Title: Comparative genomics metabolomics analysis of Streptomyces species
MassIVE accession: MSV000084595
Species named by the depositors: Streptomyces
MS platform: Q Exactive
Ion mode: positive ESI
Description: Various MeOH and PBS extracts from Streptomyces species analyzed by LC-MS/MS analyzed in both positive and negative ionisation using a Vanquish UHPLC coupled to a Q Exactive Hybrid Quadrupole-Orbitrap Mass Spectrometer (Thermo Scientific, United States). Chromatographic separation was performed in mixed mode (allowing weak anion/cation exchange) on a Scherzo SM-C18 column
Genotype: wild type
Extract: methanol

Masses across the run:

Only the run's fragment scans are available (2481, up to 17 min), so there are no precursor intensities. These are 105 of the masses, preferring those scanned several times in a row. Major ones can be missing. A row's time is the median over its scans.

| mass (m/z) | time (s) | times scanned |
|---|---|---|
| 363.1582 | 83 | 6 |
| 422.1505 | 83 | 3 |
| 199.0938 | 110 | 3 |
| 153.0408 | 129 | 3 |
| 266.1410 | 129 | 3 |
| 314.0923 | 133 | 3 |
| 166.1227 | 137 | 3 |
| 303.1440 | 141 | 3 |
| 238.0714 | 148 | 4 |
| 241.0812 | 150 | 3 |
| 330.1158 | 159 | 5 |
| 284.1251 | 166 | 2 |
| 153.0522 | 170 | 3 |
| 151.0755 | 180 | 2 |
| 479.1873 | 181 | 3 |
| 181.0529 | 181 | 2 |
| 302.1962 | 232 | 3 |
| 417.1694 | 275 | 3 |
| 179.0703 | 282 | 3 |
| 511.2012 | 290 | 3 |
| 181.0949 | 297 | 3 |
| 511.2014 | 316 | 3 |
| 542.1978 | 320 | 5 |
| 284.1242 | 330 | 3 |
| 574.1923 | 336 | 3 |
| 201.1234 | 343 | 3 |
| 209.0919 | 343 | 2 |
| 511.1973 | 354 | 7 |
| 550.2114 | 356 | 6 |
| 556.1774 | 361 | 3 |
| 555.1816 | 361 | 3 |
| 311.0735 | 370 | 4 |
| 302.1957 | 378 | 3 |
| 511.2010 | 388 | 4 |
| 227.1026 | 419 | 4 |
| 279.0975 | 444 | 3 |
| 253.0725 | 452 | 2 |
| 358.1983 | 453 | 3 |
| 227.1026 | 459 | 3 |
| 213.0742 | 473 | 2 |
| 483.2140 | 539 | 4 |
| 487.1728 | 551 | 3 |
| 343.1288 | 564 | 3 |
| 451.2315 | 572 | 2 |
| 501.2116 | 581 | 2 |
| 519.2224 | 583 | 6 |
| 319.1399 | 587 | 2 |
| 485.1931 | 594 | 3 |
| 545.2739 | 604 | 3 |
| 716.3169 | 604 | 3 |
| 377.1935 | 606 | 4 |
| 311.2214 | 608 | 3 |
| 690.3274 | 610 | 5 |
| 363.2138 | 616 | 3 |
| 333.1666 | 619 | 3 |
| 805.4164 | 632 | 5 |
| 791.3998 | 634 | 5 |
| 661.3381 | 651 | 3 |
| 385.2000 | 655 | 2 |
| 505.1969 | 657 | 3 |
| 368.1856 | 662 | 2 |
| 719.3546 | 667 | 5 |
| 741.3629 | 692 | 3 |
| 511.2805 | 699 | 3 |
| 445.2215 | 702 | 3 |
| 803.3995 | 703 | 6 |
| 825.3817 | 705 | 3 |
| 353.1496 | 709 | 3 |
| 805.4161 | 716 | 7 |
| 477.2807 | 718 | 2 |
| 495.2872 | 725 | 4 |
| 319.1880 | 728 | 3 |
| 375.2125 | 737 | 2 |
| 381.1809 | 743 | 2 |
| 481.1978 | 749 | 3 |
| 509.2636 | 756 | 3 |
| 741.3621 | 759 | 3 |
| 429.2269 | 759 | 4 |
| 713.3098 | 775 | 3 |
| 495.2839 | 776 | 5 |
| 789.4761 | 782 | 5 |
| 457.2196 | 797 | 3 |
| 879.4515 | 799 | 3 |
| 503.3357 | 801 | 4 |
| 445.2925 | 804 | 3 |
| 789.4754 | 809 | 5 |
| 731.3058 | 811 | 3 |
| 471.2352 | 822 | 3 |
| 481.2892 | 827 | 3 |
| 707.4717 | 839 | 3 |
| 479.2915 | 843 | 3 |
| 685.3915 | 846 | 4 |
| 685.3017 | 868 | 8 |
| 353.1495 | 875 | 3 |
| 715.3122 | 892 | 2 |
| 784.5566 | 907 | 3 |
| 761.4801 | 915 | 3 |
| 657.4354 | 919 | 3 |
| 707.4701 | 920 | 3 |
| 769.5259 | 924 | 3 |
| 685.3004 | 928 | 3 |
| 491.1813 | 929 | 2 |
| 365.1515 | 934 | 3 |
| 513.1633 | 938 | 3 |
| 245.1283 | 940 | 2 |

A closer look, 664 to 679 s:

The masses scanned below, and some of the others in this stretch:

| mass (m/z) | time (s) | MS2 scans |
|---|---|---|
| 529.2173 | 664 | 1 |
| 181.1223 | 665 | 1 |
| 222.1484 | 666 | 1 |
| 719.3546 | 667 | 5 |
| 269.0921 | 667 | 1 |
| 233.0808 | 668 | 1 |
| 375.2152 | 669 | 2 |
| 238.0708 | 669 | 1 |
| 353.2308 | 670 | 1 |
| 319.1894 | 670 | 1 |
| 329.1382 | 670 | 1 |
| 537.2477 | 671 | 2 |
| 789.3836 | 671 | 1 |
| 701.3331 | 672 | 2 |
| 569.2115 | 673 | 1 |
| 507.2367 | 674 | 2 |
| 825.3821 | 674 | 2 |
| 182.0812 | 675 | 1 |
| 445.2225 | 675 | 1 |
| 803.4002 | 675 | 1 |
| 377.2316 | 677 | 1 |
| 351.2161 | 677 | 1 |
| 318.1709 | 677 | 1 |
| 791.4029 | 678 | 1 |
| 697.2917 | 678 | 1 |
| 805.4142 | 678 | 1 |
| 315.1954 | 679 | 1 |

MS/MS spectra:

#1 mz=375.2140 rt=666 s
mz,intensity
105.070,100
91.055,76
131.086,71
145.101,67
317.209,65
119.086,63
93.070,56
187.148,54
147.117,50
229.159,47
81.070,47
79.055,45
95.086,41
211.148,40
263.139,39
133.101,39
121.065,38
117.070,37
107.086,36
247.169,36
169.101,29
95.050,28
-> Fragments with one fitting formula: 169.101 C13H13+, 147.117 C11H15+, 145.101 C11H13+, 133.101 C10H13+, 131.086 C10H11+, 121.065 C8H9O+, 119.086 C9H11+, 117.070 C9H9+, 107.086 C8H11+, 105.070 C8H9+, 95.086 C7H11+, 95.050 C6H7O+, 93.070 C7H9+, 91.055 C7H7+, 81.070 C6H9+.

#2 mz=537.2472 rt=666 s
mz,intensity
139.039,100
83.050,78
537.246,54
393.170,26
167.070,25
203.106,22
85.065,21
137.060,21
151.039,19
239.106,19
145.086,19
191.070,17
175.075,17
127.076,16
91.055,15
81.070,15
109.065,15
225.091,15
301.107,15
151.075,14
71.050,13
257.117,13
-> Best ion formula, uncertain: C31H37O8+. A better scan would help confirm this.
Fragment ions: 71.050 = C4H7O+; 81.070 = C6H9+; 83.050 = C5H7O+; 85.065 = C5H9O+; 91.055 = C7H7+; 109.065 = C7H9O+; 127.076 = C7H11O2+; 137.060 = C8H9O2+; 139.039 = C7H7O3+; 145.086 = C7H13O3+; 151.039 = C8H7O3+; 151.075 = C9H11O2+; 167.070 = C9H11O3+; 175.075 = C11H11O2+; 191.070 = C11H11O3+; 203.106 = C13H15O2+; 225.091 = C15H13O2+; 239.106 = C16H15O2+; 257.117 = C16H17O3+; 301.107 = C17H17O5+; 393.170 = C24H25O5+ (C7H12O3 lost); 537.246 = precursor

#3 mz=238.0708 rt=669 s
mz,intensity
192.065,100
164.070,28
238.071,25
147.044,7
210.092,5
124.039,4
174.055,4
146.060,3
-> Ion formula C11H12NO5+; adduct and structure open.
Possible structures (probability): O=C(CN1C(=O)CCC1C(=O)O)c1ccco1 as [M+H]+: 0.22; 2-[[2-(furan-2-yl)-2-oxoethyl]amino]pentanedioic acid, O=C(O)CCC(NCC(=O)c1ccco1)C(=O)O as [M+H-H2O]+: 0.11; other: 0.67
Fragment ions: 124.039 = C6H6NO2+ (C5H6O3 lost); 147.044 = C9H7O2+ (C2H5NO3 lost); 164.070 = C9H10NO2+ (C2H2O3 lost); 174.055 = C10H8NO2+ (CH2O2 + H2O lost); 192.065 = C10H10NO3+ (CH2O2 lost); 238.071 = precursor

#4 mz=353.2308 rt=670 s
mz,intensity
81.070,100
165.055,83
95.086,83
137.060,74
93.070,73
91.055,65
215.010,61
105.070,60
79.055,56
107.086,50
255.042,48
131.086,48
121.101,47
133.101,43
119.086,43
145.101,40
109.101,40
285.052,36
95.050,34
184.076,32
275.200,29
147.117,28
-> Fragments with one fitting formula: 147.117 C11H15+, 145.101 C11H13+, 133.101 C10H13+, 131.086 C10H11+, 121.101 C9H13+, 119.086 C9H11+, 109.101 C8H13+, 107.086 C8H11+, 105.070 C8H9+, 95.086 C7H11+, 95.050 C6H7O+, 93.070 C7H9+, 91.055 C7H7+, 81.070 C6H9+, 79.055 C6H7+.

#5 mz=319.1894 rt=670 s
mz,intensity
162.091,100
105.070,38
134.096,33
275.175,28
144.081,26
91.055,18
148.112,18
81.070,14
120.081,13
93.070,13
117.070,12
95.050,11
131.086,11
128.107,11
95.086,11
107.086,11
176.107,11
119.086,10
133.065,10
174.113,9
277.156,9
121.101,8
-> Fragments with one fitting formula: 148.112 C10H14N+, 144.081 C10H10N+, 134.096 C9H12N+, 131.086 C10H11+, 128.107 C7H14NO+, 121.101 C9H13+, 120.081 C8H10N+, 119.086 C9H11+, 117.070 C9H9+, 107.086 C8H11+, 105.070 C8H9+, 95.086 C7H11+, 95.050 C6H7O+, 93.070 C7H9+, 91.055 C7H7+, 81.070 C6H9+.

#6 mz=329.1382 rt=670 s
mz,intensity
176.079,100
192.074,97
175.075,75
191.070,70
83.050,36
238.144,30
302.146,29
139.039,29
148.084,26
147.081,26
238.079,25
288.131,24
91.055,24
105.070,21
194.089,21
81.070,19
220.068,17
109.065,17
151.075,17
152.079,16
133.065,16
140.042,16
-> Likely formula C19H20O5 ([M+H]+, ion C19H21O5+).
Fragment ions: 81.070 = C6H9+; 83.050 = C5H7O+; 91.055 = C7H7+; 105.070 = C8H9+; 109.065 = C7H9O+; 133.065 = C9H9O+ (C10H12O4 lost); 139.039 = C7H7O3+ (C12H14O2 lost); 147.081 = C10H11O+ (C9H10O4 lost); 151.075 = C9H11O2+ (C10H10O3 lost); 175.075 = C11H11O2+ (C8H10O3 lost); 191.070 = C11H11O3+ (C8H10O2 lost); 238.079 = C19H10+•

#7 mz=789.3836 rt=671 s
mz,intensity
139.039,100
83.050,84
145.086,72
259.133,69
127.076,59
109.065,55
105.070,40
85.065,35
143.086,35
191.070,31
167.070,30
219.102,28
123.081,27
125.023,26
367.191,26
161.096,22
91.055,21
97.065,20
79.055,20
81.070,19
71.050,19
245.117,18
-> Fragments with one fitting formula: 145.086 C7H13O3+, 143.086 C11H11+, 139.039 C7H7O3+, 127.076 C7H11O2+, 125.023 C6H5O3+, 123.081 C8H11O+, 109.065 C7H9O+, 105.070 C8H9+, 97.065 C6H9O+, 91.055 C7H7+, 85.065 C5H9O+, 81.070 C6H9+, 79.055 C6H7+.

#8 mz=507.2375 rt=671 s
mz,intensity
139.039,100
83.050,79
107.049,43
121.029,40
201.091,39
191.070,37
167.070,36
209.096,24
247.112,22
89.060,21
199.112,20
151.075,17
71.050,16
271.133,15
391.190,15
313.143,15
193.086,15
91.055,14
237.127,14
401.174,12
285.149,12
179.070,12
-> Level 4: C30H34O7 | [M+H]+.
Fragment ions: 71.050 = C4H7O+; 83.050 = C5H7O+; 91.055 = C7H7+; 107.049 = C7H7O+; 121.029 = C7H5O2+; 139.039 = C7H7O3+; 151.075 = C9H11O2+; 167.070 = C9H11O3+; 179.070 = C10H11O3+; 191.070 = C11H11O3+; 193.086 = C11H13O3+; 199.112 = C14H15O+; 201.091 = C13H13O2+; 209.096 = C15H13O+; 237.127 = C17H17O+; 247.112 = C18H15O+; 271.133 = C17H19O3+; 285.149 = C18H21O3+; 313.143 = C19H21O4+ (C11H14O3 lost); 391.190 = C25H27O4+ (C5H8O3 lost); 401.174 = C26H25O4+ (C4H10O3 lost)

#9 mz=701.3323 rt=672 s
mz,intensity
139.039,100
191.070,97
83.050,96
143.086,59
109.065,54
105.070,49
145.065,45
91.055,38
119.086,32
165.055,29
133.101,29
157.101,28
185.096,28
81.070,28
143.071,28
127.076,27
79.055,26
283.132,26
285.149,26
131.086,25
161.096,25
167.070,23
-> Ranked ion formulas (unconfirmed): C41H49O10+ 0.69. Top candidate: [M+H]+ of C41H48O10. Under C41H49O10+: peaks explained: 285.149 C18H21O3+, 191.070 C11H11O3+, 185.096 C13H13O+, 167.070 C9H11O3+, 165.055 C9H9O3+, 161.096 C11H13O+, 157.101 C12H13+, 145.065 C10H9O+, 143.086 C11H11+, 143.071 C7H11O3+, 139.039 C7H7O3+, 133.101 C10H13+, 131.086 C10H11+, 127.076 C7H11O2+, 119.086 C9H11+, 109.065 C7H9O+, 105.070 C8H9+, 91.055 C7H7+, 83.050 C5H7O+, 81.070 C6H9+, 79.055 C6H7+.

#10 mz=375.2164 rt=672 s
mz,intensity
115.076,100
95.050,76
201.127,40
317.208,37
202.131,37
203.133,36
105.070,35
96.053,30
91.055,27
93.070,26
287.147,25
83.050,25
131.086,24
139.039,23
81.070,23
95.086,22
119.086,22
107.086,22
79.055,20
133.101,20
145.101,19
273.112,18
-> Likely formula C22H30O5 ([M+H]+, ion C22H31O5+).
Fragment ions: 79.055 = C6H7+; 81.070 = C6H9+; 83.050 = C5H7O+; 91.055 = C7H7+; 93.070 = C7H9+; 95.050 = C6H7O+; 95.086 = C7H11+; 105.070 = C8H9+; 107.086 = C8H11+; 115.076 = C6H11O2+; 119.086 = C9H11+; 131.086 = C10H11+; 133.101 = C10H13+; 139.039 = C7H7O3+; 145.101 = C11H13+; 201.127 = C14H17O+ (C8H14O4 lost); 273.112 = C16H17O4+ (C6H14O lost)

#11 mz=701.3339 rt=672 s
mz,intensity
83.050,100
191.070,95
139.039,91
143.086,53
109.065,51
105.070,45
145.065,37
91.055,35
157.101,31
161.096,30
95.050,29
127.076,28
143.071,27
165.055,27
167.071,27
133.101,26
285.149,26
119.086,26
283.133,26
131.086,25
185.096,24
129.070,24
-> Fragments with one fitting formula: 167.071 C9H11O3+, 161.096 C11H13O+, 157.101 C12H13+, 143.086 C11H11+, 143.071 C7H11O3+, 139.039 C7H7O3+, 133.101 C10H13+, 131.086 C10H11+, 129.070 C10H9+, 127.076 C7H11O2+, 119.086 C9H11+, 109.065 C7H9O+, 105.070 C8H9+, 95.050 C6H7O+, 91.055 C7H7+, 83.050 C5H7O+.

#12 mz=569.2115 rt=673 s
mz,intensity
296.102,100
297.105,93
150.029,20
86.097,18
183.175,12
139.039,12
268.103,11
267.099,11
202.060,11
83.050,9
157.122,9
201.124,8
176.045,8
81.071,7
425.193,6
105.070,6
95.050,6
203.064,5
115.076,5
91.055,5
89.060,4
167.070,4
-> Fragments with one fitting formula: 157.122 C9H17O2+, 139.039 C7H7O3+, 105.070 C8H9+, 95.050 C6H7O+, 86.097 C5H12N+, 83.050 C5H7O+.

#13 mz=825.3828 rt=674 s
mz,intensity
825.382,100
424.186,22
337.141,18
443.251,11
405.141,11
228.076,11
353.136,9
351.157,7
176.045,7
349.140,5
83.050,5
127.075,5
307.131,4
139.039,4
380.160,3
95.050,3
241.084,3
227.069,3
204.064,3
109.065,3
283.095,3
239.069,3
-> Fragments with one fitting formula: 139.039 C7H7O3+, 127.075 C7H11O2+, 109.065 C7H9O+, 83.050 C5H7O+.

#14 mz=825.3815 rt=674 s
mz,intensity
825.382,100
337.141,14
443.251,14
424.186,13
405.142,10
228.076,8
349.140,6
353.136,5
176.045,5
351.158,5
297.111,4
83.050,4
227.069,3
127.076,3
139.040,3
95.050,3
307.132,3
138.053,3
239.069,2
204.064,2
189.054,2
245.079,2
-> Fragments with one fitting formula: 139.040 C7H7O3+, 127.076 C7H11O2+, 95.050 C6H7O+.

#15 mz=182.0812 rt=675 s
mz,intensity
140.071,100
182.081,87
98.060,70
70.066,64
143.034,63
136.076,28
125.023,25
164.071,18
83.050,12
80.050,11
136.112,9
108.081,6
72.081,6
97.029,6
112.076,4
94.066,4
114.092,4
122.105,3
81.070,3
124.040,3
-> Ion formula C9H12NO3+; adduct and structure open.
Fragment ions: 70.066 = C4H8N+ (C5H4O3 lost); 80.050 = C5H6N+ (C4H6O3 lost); 83.050 = C5H7O+ (C4H5NO2 lost); 97.029 = C5H5O2+ (C4H7NO lost); 98.060 = C5H8NO+ (C4H4O2 lost); 108.081 = C7H10N+ (C2H2O3 lost); 125.023 = C6H5O3+ (C3H7N lost); 136.076 = C8H10NO+ (CH2O2 lost); 140.071 = C7H10NO2+ (C2H2O lost); 164.071 = C9H10NO2+ (H2O lost); 182.081 = precursor

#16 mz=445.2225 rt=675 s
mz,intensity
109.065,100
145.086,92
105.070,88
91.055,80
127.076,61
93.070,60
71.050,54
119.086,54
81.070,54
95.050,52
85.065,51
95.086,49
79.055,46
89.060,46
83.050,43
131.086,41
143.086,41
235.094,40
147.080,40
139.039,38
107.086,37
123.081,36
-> Ion formula C25H33O7+; adduct and structure open.
Fragment ions: 71.050 = C4H7O+; 79.055 = C6H7+; 81.070 = C6H9+; 83.050 = C5H7O+; 85.065 = C5H9O+; 91.055 = C7H7+; 93.070 = C7H9+; 95.050 = C6H7O+; 95.086 = C7H11+; 105.070 = C8H9+; 107.086 = C8H11+; 109.065 = C7H9O+; 119.086 = C9H11+; 123.081 = C8H11O+; 127.076 = C7H11O2+; 131.086 = C10H11+; 139.039 = C7H7O3+; 143.086 = C11H11+; 145.086 = C7H13O3+; 147.080 = C10H11O+

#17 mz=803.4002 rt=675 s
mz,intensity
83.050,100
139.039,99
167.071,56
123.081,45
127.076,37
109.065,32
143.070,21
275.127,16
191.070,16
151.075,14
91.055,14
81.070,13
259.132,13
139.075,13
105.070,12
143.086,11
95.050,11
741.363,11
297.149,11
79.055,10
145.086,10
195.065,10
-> Fragments with one fitting formula: 167.071 C9H11O3+, 145.086 C7H13O3+, 143.086 C11H11+, 143.070 C7H11O3+, 139.039 C7H7O3+, 127.076 C7H11O2+, 123.081 C8H11O+, 109.065 C7H9O+, 105.070 C8H9+, 95.050 C6H7O+, 91.055 C7H7+, 81.070 C6H9+.

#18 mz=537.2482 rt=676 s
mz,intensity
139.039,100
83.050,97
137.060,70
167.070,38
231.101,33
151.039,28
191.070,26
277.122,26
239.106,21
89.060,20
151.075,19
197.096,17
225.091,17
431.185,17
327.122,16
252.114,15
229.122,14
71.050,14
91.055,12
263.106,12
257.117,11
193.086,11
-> Best ion formula, uncertain: C31H37O8+.
Fragment ions: 71.050 = C4H7O+; 83.050 = C5H7O+; 91.055 = C7H7+; 137.060 = C8H9O2+; 139.039 = C7H7O3+; 151.039 = C8H7O3+; 151.075 = C9H11O2+; 167.070 = C9H11O3+; 191.070 = C11H11O3+; 193.086 = C11H13O3+; 197.096 = C14H13O+; 225.091 = C15H13O2+; 229.122 = C15H17O2+; 239.106 = C16H15O2+; 252.114 = C17H16O2+•; 257.117 = C16H17O3+; 263.106 = C18H15O2+; 277.122 = C19H17O2+; 327.122 = C19H19O5+; 431.185 = C27H27O5+ (C4H10O3 lost)

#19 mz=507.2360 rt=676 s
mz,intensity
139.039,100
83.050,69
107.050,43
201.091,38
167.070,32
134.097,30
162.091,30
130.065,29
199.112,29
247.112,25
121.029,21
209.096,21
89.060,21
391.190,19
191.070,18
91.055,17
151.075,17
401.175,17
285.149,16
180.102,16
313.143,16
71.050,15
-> Fragments with one fitting formula: 162.091 C10H12NO+, 139.039 C7H7O3+, 134.097 C9H12N+, 130.065 C9H8N+, 107.050 C7H7O+, 91.055 C7H7+, 89.060 C4H9O2+, 83.050 C5H7O+. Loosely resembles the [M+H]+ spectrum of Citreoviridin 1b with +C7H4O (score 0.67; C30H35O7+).

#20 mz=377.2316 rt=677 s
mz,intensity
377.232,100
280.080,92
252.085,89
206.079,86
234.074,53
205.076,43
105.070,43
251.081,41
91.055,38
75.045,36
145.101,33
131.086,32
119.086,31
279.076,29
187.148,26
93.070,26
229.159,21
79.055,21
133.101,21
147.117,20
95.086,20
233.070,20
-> Best ion formula, uncertain: C22H33O5+.
Fragment ions: 75.045 = C3H7O2+; 79.055 = C6H7+; 91.055 = C7H7+; 93.070 = C7H9+; 95.086 = C7H11+; 105.070 = C8H9+; 119.086 = C9H11+; 131.086 = C10H11+; 133.101 = C10H13+; 145.101 = C11H13+; 147.117 = C11H15+; 187.148 = C14H19+ (C8H14O5 lost); 229.159 = C16H21O+ (C6H12O4 lost); 377.232 = precursor

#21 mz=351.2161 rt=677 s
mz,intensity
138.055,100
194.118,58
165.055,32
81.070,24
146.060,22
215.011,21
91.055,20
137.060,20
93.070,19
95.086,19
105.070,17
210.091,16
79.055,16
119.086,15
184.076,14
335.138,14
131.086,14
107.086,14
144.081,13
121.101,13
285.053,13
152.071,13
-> Best ion formula, uncertain: C20H31O5+. Much of the strong signal is not assigned to this ion.

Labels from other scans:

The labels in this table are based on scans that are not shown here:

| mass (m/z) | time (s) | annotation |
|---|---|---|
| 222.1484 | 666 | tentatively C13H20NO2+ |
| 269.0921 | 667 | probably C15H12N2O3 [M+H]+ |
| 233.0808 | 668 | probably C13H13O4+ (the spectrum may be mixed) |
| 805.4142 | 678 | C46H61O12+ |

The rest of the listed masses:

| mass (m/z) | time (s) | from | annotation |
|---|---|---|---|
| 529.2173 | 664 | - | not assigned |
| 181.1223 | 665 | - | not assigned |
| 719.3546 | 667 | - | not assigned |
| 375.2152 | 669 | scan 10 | probably C22H30O5 [M+H]+ |
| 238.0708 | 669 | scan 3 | C11H12NO5+ |
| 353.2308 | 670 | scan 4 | not assigned |
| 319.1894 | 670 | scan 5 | not assigned |
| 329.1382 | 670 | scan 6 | probably C19H20O5 [M+H]+ |
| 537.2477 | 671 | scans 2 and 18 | tentatively C31H37O8+ |
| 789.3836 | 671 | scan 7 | not assigned |
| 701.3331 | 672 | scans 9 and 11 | not assigned |
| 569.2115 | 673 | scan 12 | not assigned |
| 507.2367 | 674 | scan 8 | probably C30H34O7 [M+H]+ |
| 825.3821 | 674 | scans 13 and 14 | not assigned |
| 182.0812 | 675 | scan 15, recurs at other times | C9H12NO3+ (perhaps background, or a peak's tail) |
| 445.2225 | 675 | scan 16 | C25H33O7+ |
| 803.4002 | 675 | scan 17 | not assigned |
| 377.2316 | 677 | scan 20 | tentatively C22H33O5+ |
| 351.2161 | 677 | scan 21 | tentatively C20H31O5+ (the spectrum may be mixed) |
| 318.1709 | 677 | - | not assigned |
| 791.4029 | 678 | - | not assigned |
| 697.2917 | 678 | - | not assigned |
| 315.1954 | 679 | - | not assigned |